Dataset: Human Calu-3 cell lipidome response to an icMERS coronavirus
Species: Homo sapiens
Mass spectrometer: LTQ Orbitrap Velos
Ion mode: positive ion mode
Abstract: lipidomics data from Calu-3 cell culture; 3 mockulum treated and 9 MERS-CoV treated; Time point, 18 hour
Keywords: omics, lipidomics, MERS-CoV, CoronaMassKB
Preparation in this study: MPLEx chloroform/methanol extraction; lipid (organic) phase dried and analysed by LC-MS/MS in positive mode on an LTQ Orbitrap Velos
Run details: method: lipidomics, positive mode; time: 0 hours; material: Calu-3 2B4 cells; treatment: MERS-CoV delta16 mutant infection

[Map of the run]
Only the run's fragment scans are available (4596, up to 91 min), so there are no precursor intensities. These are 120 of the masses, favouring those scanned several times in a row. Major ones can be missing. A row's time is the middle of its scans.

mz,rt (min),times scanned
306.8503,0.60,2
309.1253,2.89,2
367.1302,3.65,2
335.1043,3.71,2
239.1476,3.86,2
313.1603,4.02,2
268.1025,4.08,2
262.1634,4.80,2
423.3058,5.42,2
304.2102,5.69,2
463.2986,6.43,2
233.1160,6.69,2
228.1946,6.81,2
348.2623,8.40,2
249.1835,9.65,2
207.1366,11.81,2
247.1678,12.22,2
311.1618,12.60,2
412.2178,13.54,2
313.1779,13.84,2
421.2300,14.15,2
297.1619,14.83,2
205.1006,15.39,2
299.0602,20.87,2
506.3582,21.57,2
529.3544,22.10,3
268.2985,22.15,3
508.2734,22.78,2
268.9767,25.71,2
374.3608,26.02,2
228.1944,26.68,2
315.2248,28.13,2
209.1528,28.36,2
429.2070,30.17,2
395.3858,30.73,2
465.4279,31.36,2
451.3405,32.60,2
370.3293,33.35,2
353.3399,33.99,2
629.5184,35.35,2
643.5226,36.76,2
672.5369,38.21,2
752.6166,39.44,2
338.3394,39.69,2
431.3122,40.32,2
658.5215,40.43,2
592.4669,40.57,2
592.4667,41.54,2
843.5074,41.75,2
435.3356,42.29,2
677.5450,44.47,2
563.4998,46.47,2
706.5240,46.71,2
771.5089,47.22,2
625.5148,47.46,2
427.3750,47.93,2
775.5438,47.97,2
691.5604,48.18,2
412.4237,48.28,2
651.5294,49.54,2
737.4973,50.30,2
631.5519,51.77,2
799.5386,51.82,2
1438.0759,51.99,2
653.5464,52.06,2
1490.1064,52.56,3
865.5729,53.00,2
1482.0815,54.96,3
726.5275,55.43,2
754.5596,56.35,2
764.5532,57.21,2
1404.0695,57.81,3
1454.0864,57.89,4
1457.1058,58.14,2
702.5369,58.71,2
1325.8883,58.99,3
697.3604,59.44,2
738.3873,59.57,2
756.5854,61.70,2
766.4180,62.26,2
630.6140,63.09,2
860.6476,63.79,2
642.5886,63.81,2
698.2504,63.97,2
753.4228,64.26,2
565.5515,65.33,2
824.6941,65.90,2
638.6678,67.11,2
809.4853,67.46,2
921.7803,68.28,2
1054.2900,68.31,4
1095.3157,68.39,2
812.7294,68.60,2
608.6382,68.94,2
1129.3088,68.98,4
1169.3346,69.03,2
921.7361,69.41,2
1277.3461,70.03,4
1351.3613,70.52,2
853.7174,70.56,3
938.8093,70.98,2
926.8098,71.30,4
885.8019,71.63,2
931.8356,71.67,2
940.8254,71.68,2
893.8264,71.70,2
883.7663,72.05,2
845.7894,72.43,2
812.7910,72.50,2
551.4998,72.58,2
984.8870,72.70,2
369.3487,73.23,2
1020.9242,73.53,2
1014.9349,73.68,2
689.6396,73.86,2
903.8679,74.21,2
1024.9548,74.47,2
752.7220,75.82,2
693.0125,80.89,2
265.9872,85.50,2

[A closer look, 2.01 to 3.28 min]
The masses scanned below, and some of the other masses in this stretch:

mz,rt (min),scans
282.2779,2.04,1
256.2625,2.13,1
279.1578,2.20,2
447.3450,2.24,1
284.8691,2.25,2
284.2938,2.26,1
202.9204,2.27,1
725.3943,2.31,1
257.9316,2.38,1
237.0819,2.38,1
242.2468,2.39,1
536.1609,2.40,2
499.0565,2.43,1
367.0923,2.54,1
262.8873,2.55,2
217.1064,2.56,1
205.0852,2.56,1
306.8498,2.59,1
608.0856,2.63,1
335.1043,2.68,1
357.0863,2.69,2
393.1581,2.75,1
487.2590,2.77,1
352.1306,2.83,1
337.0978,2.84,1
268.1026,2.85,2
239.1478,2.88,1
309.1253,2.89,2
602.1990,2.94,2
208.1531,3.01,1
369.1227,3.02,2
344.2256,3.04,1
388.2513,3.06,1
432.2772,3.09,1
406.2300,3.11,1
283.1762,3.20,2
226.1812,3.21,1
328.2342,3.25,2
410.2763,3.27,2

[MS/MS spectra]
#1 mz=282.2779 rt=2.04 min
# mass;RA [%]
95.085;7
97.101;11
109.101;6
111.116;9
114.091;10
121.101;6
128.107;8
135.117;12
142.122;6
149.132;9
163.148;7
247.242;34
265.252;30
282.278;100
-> FA 18:1 amide, C18H35NO, [M+H]+ (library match).
Assigned peaks:
  m/z 95.085 C7H11+
  m/z 97.101 C7H13+
  m/z 109.101 C8H13+
  m/z 111.116 C8H15+
  m/z 114.091 C6H12NO+
  m/z 121.101 C9H13+
  m/z 128.107 C7H14NO+
  m/z 135.117 C10H15+
  m/z 142.122 C8H16NO+
  m/z 149.132 C11H17+
  m/z 247.242 C18H31+ (H2O + NH3 lost)
  m/z 265.252 C18H33O+ (NH3 lost)
  m/z 282.278 C18H36NO+ (precursor)

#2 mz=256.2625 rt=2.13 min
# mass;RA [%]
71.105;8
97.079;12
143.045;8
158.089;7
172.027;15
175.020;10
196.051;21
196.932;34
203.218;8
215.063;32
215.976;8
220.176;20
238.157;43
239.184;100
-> Best ion formula, uncertain: C16H34NO+. A better scan would help confirm this. Much of the strong signal is not assigned to this ion.

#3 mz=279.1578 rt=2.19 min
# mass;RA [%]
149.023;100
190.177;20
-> C16H23O4+; most likely C16H22O4 as [M+H]+. No structure assigned. A better scan would help confirm this. Confidence 0.76.
Assigned peaks:
  m/z 149.023 C8H5O3+
Candidates for C16H22O4 [M+H]+, with the chance of each:
  Dibutyl phthalate, CCCCOC(=O)c1ccccc1C(=O)OCCCC (28%)
  Diisobutyl phthalate, CC(C)COC(=O)c1ccccc1C(=O)OCC(C)C (4%)
  Octyl hydrogen phthalate, CCCCCCCCOC(=O)c1ccccc1C(=O)O (3%)
  not listed (65%)

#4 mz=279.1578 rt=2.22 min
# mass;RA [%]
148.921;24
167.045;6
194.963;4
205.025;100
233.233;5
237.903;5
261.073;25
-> Best ion formula, uncertain: C16H23O4+. A better scan would help confirm this. Much of the strong signal is not assigned to this ion.

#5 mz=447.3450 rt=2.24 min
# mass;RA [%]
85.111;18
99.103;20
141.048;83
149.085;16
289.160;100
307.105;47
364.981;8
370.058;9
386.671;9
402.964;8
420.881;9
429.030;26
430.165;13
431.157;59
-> Best ion formula, uncertain: C28H47O4+. A better scan would help confirm this. Much of the strong signal is not assigned to this ion.

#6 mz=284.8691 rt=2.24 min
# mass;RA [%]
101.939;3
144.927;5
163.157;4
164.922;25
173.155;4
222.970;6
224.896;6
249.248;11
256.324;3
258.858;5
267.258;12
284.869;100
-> Likely inorganic or metal-containing ion. Confidence 0.80.

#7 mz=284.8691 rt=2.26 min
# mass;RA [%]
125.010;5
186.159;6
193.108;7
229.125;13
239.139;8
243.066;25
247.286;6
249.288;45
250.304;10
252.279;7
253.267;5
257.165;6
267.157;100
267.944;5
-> Likely inorganic or metal-containing ion. A better scan would help confirm this. Confidence 0.78.

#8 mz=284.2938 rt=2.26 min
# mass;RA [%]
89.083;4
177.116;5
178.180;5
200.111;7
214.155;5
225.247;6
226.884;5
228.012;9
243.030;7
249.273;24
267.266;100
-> Best ion formula, uncertain: C18H38NO+.

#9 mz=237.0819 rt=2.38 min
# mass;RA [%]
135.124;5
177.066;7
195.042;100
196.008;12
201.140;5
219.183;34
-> Likely inorganic or metal-containing ion. A better scan would help confirm this. Confidence 0.91.

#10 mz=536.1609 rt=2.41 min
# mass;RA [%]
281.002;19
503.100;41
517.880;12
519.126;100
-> Likely siloxane background ion. A better scan would help confirm this. Confidence 0.93.

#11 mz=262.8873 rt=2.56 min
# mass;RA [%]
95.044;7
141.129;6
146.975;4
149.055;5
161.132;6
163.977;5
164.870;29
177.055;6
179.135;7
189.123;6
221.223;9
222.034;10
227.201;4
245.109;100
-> Likely inorganic or metal-containing ion. A better scan would help confirm this. Confidence 0.78.

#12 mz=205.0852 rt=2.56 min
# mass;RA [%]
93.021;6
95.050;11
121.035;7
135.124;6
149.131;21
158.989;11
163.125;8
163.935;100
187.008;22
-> Best ion formula, uncertain: C12H13O3+. A better scan would help confirm this. Much of the strong signal is not assigned to this ion.

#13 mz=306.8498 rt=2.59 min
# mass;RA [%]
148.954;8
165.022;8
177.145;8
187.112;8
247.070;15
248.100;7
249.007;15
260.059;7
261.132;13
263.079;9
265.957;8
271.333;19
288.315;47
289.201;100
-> Likely inorganic or metal-containing ion. A better scan would help confirm this. Confidence 0.78.

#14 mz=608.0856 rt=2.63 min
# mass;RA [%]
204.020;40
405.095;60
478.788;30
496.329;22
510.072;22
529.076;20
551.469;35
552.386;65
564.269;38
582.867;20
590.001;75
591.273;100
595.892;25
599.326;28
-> Best ion formula, uncertain: C17H28N3O17P2+. Much of the strong signal is not assigned to this ion.

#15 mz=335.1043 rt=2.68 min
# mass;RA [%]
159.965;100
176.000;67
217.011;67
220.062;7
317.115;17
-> The ion is C16H19N2O4S+. A better scan would help confirm this.

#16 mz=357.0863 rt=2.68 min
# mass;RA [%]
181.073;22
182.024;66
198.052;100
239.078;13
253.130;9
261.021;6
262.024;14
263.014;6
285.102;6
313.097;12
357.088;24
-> Likely Penicillin G, CC1(C)SC2C(NC(=O)Cc3ccccc3)C(=O)N2C1C(=O)O or a close isomer (C16H18N2O4S, [M+Na]+). Confidence 0.89. Likely class: Peptidomimetics.
Assigned peaks:
  m/z 181.073 C10H10N2Na+
  m/z 198.052 C10H9NNaO2+
  m/z 239.078 C12H12N2NaO2+
  m/z 253.130 C14H18N2NaO+
  m/z 261.021 C13H9O4S+ (C3H9N2Na lost)
  m/z 285.102 C14H18N2NaOS+ (C2O3 lost)
  m/z 313.097 C15H18N2NaO2S+ (CO2 lost)
  m/z 357.088 C16H18N2NaO4S+ (precursor)

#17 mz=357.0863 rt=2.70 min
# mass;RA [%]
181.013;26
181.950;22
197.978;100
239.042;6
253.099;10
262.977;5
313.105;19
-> The ion is C16H18N2NaO4S+. A better scan would help confirm this. Much of the strong signal is not assigned to this ion.

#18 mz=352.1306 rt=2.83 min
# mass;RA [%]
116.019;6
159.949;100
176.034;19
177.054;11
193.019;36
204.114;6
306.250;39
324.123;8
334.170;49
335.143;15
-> The ion is C16H22N3O4S+. A better scan would help confirm this. Much of the strong signal is not assigned to this ion.

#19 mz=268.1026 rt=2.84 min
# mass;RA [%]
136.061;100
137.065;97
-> [M+H]+ of C10H13N5O4; a weak lead is Adenosine, Nc1ncnc2c1ncn2C1OC(CO)C(O)C1O or something close to it. Confidence 0.66.
Assigned peaks:
  m/z 136.061 C5H6N5+
Candidates for C10H13N5O4 [M+H]+, with the chance of each:
  Adenosine, Nc1ncnc2c1ncn2C1OC(CO)C(O)C1O (47%)
  not listed (53%)

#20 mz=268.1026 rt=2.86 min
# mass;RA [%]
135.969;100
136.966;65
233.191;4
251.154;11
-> The ion is C10H14N5O4+. A better scan would help confirm this. Much of the strong signal is not assigned to this ion.

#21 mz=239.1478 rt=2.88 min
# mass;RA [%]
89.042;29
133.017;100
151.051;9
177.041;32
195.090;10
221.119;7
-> The ion is C10H23O6+. A better scan would help confirm this. Much of the strong signal is not assigned to this ion.

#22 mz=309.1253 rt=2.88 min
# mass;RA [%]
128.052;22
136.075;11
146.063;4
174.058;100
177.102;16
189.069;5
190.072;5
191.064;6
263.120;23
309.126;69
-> [M+H]+ of C15H20N2O3S, probably benzylpenilloic acid, CC1(C)SC(CNC(=O)Cc2ccccc2)NC1C(=O)O. Confidence 0.78. Likely class: Carboxylic acids and derivatives.
Assigned peaks:
  m/z 128.052 C6H10NS+
  m/z 136.075 C8H10NO+ from *NC(=O)Cc1ccccc1
  m/z 146.063 C6H12NOS+
  m/z 174.058 C7H12NO2S+ from *CC1NC(C(=O)O)C(C)(C)S1
  m/z 177.102 C10H13N2O+
  m/z 189.069 C7H13N2O2S+ from *NCC1NC(C(=O)O)C(C)(C)S1
  m/z 191.064 C10H11N2S+
  m/z 263.120 C14H19N2OS+ (CH2O2 lost)
  m/z 309.126 C15H21N2O3S+ (precursor)
Candidates for C15H20N2O3S [M+H]+, with the chance of each:
  benzylpenilloic acid, CC1(C)SC(CNC(=O)Cc2ccccc2)NC1C(=O)O (78%)
  not listed (22%)

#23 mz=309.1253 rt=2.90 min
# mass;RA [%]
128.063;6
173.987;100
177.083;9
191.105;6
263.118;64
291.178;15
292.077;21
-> The ion is C15H21N2O3S+. A better scan would help confirm this. Much of the strong signal is not assigned to this ion.

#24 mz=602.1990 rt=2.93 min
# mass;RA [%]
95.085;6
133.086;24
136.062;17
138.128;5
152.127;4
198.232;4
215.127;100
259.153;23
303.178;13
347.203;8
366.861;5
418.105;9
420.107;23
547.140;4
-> Low-mass fragments fit 138.128 C9H16N+, 133.086 C6H13O3+, 95.085 C7H11+.

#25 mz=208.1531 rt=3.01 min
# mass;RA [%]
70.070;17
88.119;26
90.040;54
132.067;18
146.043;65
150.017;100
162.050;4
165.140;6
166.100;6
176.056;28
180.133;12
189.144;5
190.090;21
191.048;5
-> Best ion formula, uncertain: C9H22NO4+. A better scan would help confirm this. Much of the strong signal is not assigned to this ion.

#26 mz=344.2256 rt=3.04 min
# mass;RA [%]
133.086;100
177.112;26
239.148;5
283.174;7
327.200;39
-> Best structure, with high confidence: heptaethylene glycol, OCCOCCOCCOCCOCCOCCOCCO (C14H30O8, [M+NH4]+). Confidence 0.99. Likely class: Organooxygen compounds.
Assigned peaks:
  m/z 133.086 C6H13O3+ from *CCOCCOCCO
  m/z 177.112 C8H17O4+ from *CCOCCOCCOCCO
  m/z 239.148 C10H23O6+ from *OCCOCCOCCOCCOCCO
  m/z 283.174 C12H27O7+ from *OCCOCCOCCOCCOCCOCCO
  m/z 327.200 C14H31O8+ (NH3 lost)
Candidates for C14H30O8 [M+NH4]+, with the chance of each:
  heptaethylene glycol, OCCOCCOCCOCCOCCOCCOCCO (99%)
  not listed (1%)

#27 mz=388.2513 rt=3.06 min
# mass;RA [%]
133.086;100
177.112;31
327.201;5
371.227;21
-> Best structure, with high confidence: Octaethylene glycol, OCCOCCOCCOCCOCCOCCOCCOCCO (C16H34O9, [M+NH4]+). Confidence 0.92. Likely class: Organooxygen compounds.
Assigned peaks:
  m/z 133.086 C6H13O3+ from *CCOCCOCCO
  m/z 177.112 C8H17O4+ from *CCOCCOCCOCCO
  m/z 327.201 C14H31O8+ from *OCCOCCOCCOCCOCCOCCOCCO
  m/z 371.227 C16H35O9+ (NH3 lost)
Candidates for C16H34O9 [M+NH4]+, with the chance of each:
  Octaethylene glycol, OCCOCCOCCOCCOCCOCCOCCOCCO (92%)
  not listed (8%)

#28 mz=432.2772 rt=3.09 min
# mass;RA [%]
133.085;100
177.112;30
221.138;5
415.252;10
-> Tentatively Nonaethylene glycol, OCCOCCOCCOCCOCCOCCOCCOCCOCCO (C18H38O10, [M+NH4]+). Confidence 0.59.
Assigned peaks:
  m/z 133.085 C6H13O3+
  m/z 177.112 C8H17O4+
  m/z 221.138 C10H21O5+
  m/z 415.252 C18H39O10+ (NH3 lost)
Candidates for C18H38O10 [M+NH4]+, with the chance of each:
  Nonaethylene glycol, OCCOCCOCCOCCOCCOCCOCCOCCOCCO (59%)
  not listed (41%)

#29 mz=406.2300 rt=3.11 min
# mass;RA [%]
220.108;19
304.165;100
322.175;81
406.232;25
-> Ranked ion formulas (unconfirmed): C21H32N3O5+ 0.44.

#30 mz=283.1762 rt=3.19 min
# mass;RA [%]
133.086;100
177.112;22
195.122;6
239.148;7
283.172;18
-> [M+H]+ of C12H26O7; a weak lead is Hexaethylene glycol, OCCOCCOCCOCCOCCOCCO or something close to it. Confidence 0.58.
Assigned peaks:
  m/z 133.086 C6H13O3+
  m/z 177.112 C8H17O4+
  m/z 195.122 C8H19O5+ (C4H8O2 lost)
  m/z 239.148 C10H23O6+ (C2H4O lost)
  m/z 283.172 C12H27O7+ (precursor)
Candidates for C12H26O7 [M+H]+, with the chance of each:
  Hexaethylene glycol, OCCOCCOCCOCCOCCOCCO (43%)
  not listed (57%)

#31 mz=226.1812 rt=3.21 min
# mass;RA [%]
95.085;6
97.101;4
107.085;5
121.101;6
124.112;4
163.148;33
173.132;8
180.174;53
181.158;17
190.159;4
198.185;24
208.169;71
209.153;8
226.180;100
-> Low-mass fragments fit 163.148 C12H19+, 124.112 C8H14N+, 121.101 C9H13+, 107.085 C8H11+, 97.101 C7H13+, 95.085 C7H11+.

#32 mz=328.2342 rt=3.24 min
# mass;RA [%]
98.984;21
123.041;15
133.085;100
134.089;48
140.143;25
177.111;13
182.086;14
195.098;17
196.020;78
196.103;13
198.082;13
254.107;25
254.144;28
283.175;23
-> Low-mass fragments fit 140.143 C9H18N+.

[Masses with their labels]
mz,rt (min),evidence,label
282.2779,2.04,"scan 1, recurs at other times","putatively FA 18:1 amide, C18H35NO [M+H]+, usually a lab contaminant (perhaps background, or a peak's tail)"
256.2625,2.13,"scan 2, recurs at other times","tentatively C16H34NO+ (the spectrum may be mixed) (perhaps background, or a peak's tail)"
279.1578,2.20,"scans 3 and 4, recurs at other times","probably C16H22O4 [M+H]+ (perhaps background, or a peak's tail)"
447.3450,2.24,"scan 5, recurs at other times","tentatively C28H47O4+ (the spectrum may be mixed) (perhaps background, or a peak's tail)"
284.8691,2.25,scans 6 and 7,probably an inorganic or metal-containing ion
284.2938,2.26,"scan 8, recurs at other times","tentatively C18H38NO+ (perhaps background, or a peak's tail)"
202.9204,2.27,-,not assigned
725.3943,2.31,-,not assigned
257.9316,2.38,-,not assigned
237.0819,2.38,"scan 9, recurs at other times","probably an inorganic or metal-containing ion (perhaps background, or a peak's tail)"
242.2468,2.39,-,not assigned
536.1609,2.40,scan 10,probably a siloxane background ion
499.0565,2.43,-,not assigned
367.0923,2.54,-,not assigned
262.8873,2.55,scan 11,probably an inorganic or metal-containing ion
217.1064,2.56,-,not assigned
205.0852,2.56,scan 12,tentatively C12H13O3+ (the spectrum may be mixed)
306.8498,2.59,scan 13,probably an inorganic or metal-containing ion
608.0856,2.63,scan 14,tentatively C17H28N3O17P2+ (the spectrum may be mixed)
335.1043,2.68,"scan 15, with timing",probably [M+H]+ of the molecule that gives 357.0863 (likely Penicillin G or an isomer)
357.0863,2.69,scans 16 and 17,"likely Penicillin G or an isomer, C16H18N2O4S [M+Na]+"
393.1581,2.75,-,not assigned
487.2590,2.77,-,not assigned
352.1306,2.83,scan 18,probably C16H22N3O4S+ (the spectrum may be mixed)
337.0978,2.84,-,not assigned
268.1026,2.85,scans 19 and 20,"tentatively Adenosine or an isomer, C10H13N5O4 [M+H]+"
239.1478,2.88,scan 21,probably C10H23O6+ (the spectrum may be mixed)
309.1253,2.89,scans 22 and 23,"likely benzylpenilloic acid, C15H20N2O3S [M+H]+"
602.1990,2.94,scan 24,not assigned
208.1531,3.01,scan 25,tentatively C9H22NO4+ (the spectrum may be mixed)
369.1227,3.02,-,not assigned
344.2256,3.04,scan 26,"heptaethylene glycol, C14H30O8 [M+NH4]+, usually a lab contaminant"
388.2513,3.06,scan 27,"Octaethylene glycol, C16H34O9 [M+NH4]+, usually a lab contaminant"
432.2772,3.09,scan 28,"tentatively Nonaethylene glycol, C18H38O10 [M+NH4]+, usually a lab contaminant"
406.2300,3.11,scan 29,not assigned
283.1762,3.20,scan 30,"tentatively Hexaethylene glycol or an isomer, C12H26O7 [M+H]+, usually a lab contaminant"
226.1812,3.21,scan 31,not assigned
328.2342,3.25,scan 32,not assigned
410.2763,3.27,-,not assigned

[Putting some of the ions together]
- At 2.69 min, 2 masses probably come from one molecule, likely Penicillin G or an isomer (C16H18N2O4S): 357.0863 [M+Na]+ and 335.1043 [M+H]+.